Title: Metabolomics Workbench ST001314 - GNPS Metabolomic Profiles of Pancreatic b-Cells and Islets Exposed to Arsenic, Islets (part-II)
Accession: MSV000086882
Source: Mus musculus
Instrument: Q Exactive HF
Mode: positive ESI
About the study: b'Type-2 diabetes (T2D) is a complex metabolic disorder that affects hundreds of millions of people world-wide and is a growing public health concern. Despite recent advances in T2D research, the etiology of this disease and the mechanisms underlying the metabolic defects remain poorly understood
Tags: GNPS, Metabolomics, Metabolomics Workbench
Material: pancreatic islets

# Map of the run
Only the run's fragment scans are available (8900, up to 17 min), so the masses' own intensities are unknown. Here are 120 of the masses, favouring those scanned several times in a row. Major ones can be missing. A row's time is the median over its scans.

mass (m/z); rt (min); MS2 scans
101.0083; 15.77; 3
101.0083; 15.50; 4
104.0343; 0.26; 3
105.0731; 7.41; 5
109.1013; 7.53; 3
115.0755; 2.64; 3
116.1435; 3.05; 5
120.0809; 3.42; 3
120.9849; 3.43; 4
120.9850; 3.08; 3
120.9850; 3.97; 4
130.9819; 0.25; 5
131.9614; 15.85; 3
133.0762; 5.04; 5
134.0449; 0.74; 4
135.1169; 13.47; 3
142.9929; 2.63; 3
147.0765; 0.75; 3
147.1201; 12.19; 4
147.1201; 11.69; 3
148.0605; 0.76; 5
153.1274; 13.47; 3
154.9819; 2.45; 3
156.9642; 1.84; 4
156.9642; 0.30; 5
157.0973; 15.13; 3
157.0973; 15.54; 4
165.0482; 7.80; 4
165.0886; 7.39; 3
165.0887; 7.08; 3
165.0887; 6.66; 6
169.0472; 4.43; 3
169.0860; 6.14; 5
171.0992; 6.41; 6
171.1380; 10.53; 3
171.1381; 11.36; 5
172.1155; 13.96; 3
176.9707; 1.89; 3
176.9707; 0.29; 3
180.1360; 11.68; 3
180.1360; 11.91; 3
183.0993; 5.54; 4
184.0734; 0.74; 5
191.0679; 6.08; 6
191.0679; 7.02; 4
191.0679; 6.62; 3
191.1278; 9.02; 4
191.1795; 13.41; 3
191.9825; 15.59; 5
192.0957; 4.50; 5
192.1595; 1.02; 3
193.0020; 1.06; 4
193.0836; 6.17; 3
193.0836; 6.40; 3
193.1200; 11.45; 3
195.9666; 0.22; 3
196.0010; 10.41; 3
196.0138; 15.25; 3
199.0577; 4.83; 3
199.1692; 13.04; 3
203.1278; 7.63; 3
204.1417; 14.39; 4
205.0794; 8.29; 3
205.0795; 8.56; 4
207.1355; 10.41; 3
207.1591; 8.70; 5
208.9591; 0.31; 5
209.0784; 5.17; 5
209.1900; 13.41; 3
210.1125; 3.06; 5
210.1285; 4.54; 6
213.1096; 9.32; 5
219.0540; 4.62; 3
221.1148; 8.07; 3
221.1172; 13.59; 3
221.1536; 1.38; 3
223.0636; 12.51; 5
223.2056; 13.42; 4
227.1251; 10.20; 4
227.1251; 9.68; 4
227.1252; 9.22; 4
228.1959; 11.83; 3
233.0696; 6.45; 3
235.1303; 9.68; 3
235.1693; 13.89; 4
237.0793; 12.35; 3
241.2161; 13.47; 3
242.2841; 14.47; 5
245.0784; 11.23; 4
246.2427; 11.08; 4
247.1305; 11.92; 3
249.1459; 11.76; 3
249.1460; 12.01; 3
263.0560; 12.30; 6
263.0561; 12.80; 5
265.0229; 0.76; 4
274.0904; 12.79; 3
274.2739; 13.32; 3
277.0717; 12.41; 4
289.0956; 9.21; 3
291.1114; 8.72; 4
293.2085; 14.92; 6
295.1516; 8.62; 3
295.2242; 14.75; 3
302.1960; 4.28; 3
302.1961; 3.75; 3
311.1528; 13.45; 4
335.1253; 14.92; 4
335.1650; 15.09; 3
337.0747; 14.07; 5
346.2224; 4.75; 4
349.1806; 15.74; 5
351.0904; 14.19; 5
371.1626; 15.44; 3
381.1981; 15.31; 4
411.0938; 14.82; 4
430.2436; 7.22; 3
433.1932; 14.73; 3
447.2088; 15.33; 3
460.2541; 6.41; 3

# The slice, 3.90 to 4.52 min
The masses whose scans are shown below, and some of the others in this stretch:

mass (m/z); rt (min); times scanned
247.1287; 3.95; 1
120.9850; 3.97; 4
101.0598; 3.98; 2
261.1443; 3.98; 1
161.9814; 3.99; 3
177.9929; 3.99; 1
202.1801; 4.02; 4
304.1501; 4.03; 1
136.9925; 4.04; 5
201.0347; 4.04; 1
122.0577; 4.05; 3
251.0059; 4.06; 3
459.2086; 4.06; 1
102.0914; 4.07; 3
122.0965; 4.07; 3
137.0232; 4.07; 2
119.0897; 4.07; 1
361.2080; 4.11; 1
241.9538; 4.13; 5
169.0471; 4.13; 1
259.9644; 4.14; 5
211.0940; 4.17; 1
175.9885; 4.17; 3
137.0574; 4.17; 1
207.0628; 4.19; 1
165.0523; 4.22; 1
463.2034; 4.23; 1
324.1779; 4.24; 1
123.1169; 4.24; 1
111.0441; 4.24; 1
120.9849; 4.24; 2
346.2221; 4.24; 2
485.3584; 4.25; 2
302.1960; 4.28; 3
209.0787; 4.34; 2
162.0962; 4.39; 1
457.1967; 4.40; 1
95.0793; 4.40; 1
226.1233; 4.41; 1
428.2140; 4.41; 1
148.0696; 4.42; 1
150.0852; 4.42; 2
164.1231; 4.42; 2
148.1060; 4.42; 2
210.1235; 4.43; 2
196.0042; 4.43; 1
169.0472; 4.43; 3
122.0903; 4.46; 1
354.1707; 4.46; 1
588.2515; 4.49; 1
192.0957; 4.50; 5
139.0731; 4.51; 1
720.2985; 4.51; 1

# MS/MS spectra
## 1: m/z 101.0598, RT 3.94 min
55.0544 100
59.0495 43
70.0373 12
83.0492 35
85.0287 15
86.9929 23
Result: Mass differences fit H2O to 83.0492, C2H2O to 59.0495, CH2O2 to 55.0544. Tentatively 5-valerolactone, O=C1CCCCO1 or a related isomer (C5H8O2, [M+H]+).
Structure candidates for C5H8O2 [M+H]+, most likely first: 5-valerolactone, O=C1CCCCO1, p=0.29; Gamma-Valerolactone, CC1CCC(=O)O1, p=0.06; 4-pentenoic acid, C=CCCC(=O)O, p=0.04; something else, p=0.61

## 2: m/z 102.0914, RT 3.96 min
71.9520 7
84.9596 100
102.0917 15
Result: Tentative composition C5H12NO+. Possibly formed in the source. Some main peaks are unassigned, so the spectrum may be mixed.

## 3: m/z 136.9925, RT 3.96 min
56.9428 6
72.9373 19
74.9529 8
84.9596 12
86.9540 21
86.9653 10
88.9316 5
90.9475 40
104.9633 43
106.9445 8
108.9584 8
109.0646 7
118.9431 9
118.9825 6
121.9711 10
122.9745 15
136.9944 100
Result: Reads as inorganic or metal-containing ion.

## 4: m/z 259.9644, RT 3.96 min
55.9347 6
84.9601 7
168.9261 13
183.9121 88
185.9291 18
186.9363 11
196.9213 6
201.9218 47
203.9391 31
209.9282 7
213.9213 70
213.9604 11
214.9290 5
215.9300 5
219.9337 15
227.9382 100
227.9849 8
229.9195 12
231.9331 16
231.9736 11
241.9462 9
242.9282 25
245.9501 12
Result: Reads as inorganic or metal-containing ion.

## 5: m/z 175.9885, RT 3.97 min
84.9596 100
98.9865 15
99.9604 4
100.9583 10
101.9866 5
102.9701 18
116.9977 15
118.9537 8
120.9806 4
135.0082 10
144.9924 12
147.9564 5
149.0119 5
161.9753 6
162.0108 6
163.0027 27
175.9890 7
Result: Reads as inorganic or metal-containing ion.

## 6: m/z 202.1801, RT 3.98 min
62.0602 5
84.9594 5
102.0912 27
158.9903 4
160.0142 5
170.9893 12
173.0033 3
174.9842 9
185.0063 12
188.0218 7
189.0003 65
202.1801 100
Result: The ion is C11H24NO2+.

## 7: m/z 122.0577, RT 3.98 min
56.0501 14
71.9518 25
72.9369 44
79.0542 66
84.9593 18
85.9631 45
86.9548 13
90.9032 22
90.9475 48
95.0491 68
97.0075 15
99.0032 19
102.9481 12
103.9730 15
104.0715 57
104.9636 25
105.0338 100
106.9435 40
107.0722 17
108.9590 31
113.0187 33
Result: No confident formula. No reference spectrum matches.

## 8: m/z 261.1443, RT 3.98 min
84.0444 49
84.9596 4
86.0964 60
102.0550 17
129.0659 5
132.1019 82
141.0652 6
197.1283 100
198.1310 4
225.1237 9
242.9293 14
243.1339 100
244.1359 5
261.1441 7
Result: Likely formula C11H20N2O5 ([M+H]+, ion C11H21N2O5+).
Structure candidates for C11H20N2O5 [M+H]+, most likely first: glutamylisoleucine, CCC(C)C(NC(=O)C(N)CCC(=O)O)C(=O)O, p=0.43; Glu-Leu, CC(C)CC(NC(=O)C(N)CCC(=O)O)C(=O)O, p=0.03; gamma-Glu-Ile, CCC(C)C(NC(=O)CCC(N)C(=O)O)C(=O)O, p=0.03; something else, p=0.51

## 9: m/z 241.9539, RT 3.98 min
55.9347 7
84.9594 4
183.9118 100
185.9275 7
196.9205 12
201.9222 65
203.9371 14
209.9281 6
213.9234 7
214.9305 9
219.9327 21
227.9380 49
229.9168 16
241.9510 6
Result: Reads as inorganic or metal-containing ion.

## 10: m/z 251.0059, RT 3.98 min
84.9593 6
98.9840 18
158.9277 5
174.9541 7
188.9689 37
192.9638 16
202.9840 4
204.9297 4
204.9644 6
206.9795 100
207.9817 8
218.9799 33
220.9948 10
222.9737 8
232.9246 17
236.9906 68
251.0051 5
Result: Reads as inorganic or metal-containing ion.

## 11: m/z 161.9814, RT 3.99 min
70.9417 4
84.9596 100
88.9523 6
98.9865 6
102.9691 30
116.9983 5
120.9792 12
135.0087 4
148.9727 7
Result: Reads as inorganic or metal-containing ion.

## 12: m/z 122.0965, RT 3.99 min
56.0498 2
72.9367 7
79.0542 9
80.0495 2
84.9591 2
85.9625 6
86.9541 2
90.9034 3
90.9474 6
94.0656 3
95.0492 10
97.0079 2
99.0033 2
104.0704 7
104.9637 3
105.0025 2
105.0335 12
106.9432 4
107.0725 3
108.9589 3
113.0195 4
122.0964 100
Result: Mass differences fit C2H4 to 94.0656, C3H6 to 80.0495. Tentative composition C8H12N+. The call may need more than this one scan.

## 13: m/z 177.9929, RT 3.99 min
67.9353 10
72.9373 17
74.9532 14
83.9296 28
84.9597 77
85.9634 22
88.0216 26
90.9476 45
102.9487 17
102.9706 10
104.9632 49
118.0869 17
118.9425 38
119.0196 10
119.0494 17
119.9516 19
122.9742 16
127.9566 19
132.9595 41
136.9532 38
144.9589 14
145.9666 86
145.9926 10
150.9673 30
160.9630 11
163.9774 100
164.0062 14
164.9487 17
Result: Reads as inorganic or metal-containing ion.

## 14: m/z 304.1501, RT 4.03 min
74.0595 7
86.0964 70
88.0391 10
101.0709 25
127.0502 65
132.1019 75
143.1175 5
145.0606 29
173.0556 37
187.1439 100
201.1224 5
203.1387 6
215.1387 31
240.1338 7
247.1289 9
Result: Likely formula C12H21N3O6 ([M+H]+, ion C12H22N3O6+).
Structure candidates for C12H21N3O6 [M+H]+, most likely first: Gly-Asp-Leu, CC(C)CC(NC(=O)C(CC(=O)O)NC(=O)CN)C(=O)O, p=0.07; Gly-Asp-Ile, CCC(C)C(NC(=O)C(CC(=O)O)NC(=O)CN)C(=O)O, p=0.05; something else, p=0.88

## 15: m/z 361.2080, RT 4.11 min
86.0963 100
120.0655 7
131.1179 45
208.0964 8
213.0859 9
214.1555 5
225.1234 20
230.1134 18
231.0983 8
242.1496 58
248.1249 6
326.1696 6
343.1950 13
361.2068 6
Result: Likely formula C15H28N4O6 ([M+H]+, ion C15H29N4O6+).
Structure candidates for C15H28N4O6 [M+H]+, most likely first: Ile-Gln-Thr, CCC(C)C(N)C(=O)NC(CCC(N)=O)C(=O)NC(C(=O)O)C(C)O, p=0.24; Leu-Gln-Thr, CC(C)CC(N)C(=O)NC(CCC(N)=O)C(=O)NC(C(=O)O)C(C)O, p=0.07; something else, p=0.69

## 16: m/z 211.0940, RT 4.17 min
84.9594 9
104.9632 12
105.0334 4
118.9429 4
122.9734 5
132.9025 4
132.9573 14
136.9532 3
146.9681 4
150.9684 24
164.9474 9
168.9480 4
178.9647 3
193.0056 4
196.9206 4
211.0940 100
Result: Reads as inorganic or metal-containing ion.

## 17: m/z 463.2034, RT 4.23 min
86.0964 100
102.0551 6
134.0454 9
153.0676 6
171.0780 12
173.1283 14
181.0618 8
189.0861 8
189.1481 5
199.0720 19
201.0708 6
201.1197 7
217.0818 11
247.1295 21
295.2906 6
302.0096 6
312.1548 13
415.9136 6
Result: Likely formula C18H30N4O10 ([M+H]+, ion C18H31N4O10+).
Structure candidates for C18H30N4O10 [M+H]+, most likely first: CC(C)CC(NC(=O)C(CO)NC(=O)C(N)CCC(=O)O)C(=O)NC(CC(=O)O)C(=O)O (in silico), p=0.13; something else, p=0.87

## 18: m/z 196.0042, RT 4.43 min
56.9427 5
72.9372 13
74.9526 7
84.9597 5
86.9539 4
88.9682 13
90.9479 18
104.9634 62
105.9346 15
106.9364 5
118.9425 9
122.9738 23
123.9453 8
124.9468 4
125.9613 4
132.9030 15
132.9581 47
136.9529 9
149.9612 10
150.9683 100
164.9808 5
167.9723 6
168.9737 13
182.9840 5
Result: Reads as inorganic or metal-containing ion.

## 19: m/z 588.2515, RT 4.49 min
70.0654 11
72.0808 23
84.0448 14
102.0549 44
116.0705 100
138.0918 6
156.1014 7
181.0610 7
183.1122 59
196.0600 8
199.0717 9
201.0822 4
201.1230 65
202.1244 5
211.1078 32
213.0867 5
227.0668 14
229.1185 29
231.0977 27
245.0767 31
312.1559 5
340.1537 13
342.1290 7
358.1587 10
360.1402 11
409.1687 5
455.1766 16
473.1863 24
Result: Likely formula C24H37N5O12 ([M+H]+, ion C24H38N5O12+). Class: Polypeptides.
Structure candidates for C24H37N5O12 [M+H]+, most likely first: CC(C)C(NC(=O)C(N)CCC(=O)O)C(=O)NC(CCC(=O)O)C(=O)NC(CC(=O)O)C(=O)N1CCCC1C(=O)O (in silico), p=0.21; something else, p=0.79

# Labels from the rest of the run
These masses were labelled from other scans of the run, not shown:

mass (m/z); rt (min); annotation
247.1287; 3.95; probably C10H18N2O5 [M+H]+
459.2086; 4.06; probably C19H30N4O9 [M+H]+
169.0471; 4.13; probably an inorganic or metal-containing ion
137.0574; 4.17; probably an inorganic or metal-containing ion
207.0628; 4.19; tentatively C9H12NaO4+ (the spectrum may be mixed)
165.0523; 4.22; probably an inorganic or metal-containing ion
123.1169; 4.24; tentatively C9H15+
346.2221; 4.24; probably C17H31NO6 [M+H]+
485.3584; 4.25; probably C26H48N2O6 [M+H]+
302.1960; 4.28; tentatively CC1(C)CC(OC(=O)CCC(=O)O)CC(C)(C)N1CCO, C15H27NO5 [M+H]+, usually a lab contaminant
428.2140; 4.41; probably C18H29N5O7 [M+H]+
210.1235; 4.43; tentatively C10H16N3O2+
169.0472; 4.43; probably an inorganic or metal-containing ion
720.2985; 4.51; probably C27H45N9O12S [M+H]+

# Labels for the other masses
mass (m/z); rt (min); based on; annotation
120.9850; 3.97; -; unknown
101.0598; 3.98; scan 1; tentatively 5-valerolactone or an isomer, C5H8O2 [M+H]+
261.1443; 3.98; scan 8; probably C11H20N2O5 [M+H]+
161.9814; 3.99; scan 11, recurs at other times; probably an inorganic or metal-containing ion (perhaps background, or a peak's tail)
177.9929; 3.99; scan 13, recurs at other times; probably an inorganic or metal-containing ion (perhaps background, or a peak's tail)
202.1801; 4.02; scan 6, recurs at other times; probably C11H24NO2+ (perhaps background, or a peak's tail)
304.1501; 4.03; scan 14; probably C12H21N3O6 [M+H]+
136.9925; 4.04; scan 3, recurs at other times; probably an inorganic or metal-containing ion (perhaps background, or a peak's tail)
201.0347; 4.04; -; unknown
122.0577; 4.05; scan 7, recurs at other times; unknown (perhaps background, or a peak's tail)
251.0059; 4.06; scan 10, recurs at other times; probably an inorganic or metal-containing ion (perhaps background, or a peak's tail)
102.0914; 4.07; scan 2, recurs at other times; tentatively C5H12NO+ (the spectrum may be mixed) (perhaps background, or a peak's tail)
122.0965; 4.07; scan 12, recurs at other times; tentatively C8H12N+ (perhaps background, or a peak's tail)
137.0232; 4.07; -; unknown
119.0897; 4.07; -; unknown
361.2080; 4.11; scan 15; probably C15H28N4O6 [M+H]+
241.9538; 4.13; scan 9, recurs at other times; probably an inorganic or metal-containing ion (perhaps background, or a peak's tail)
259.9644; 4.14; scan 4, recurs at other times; probably an inorganic or metal-containing ion (perhaps background, or a peak's tail)
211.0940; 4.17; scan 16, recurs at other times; probably an inorganic or metal-containing ion (perhaps background, or a peak's tail)
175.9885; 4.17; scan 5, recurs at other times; probably an inorganic or metal-containing ion (perhaps background, or a peak's tail)
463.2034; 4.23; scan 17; probably C18H30N4O10 [M+H]+
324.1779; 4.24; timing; probably [M+Na]+ of the molecule that gives 302.1960 (tentatively CC1(C)CC(OC(=O)CCC(=O)O)CC(C)(C)N1CCO), usually a lab contaminant
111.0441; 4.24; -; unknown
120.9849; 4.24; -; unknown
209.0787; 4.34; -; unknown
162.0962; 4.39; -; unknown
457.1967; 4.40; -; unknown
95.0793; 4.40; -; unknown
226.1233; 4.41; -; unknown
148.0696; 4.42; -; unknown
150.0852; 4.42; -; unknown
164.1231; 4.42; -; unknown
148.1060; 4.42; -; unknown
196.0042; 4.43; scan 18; probably an inorganic or metal-containing ion
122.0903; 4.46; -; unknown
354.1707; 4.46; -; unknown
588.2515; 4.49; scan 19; probably C24H37N5O12 [M+H]+
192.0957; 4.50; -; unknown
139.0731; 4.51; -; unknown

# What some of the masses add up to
- At 4.28 min, 2 masses probably come from one molecule, tentatively CC1(C)CC(OC(=O)CCC(=O)O)CC(C)(C)N1CCO (C15H27NO5), usually a lab contaminant: 302.1960 [M+H]+ and 324.1779 [M+Na]+.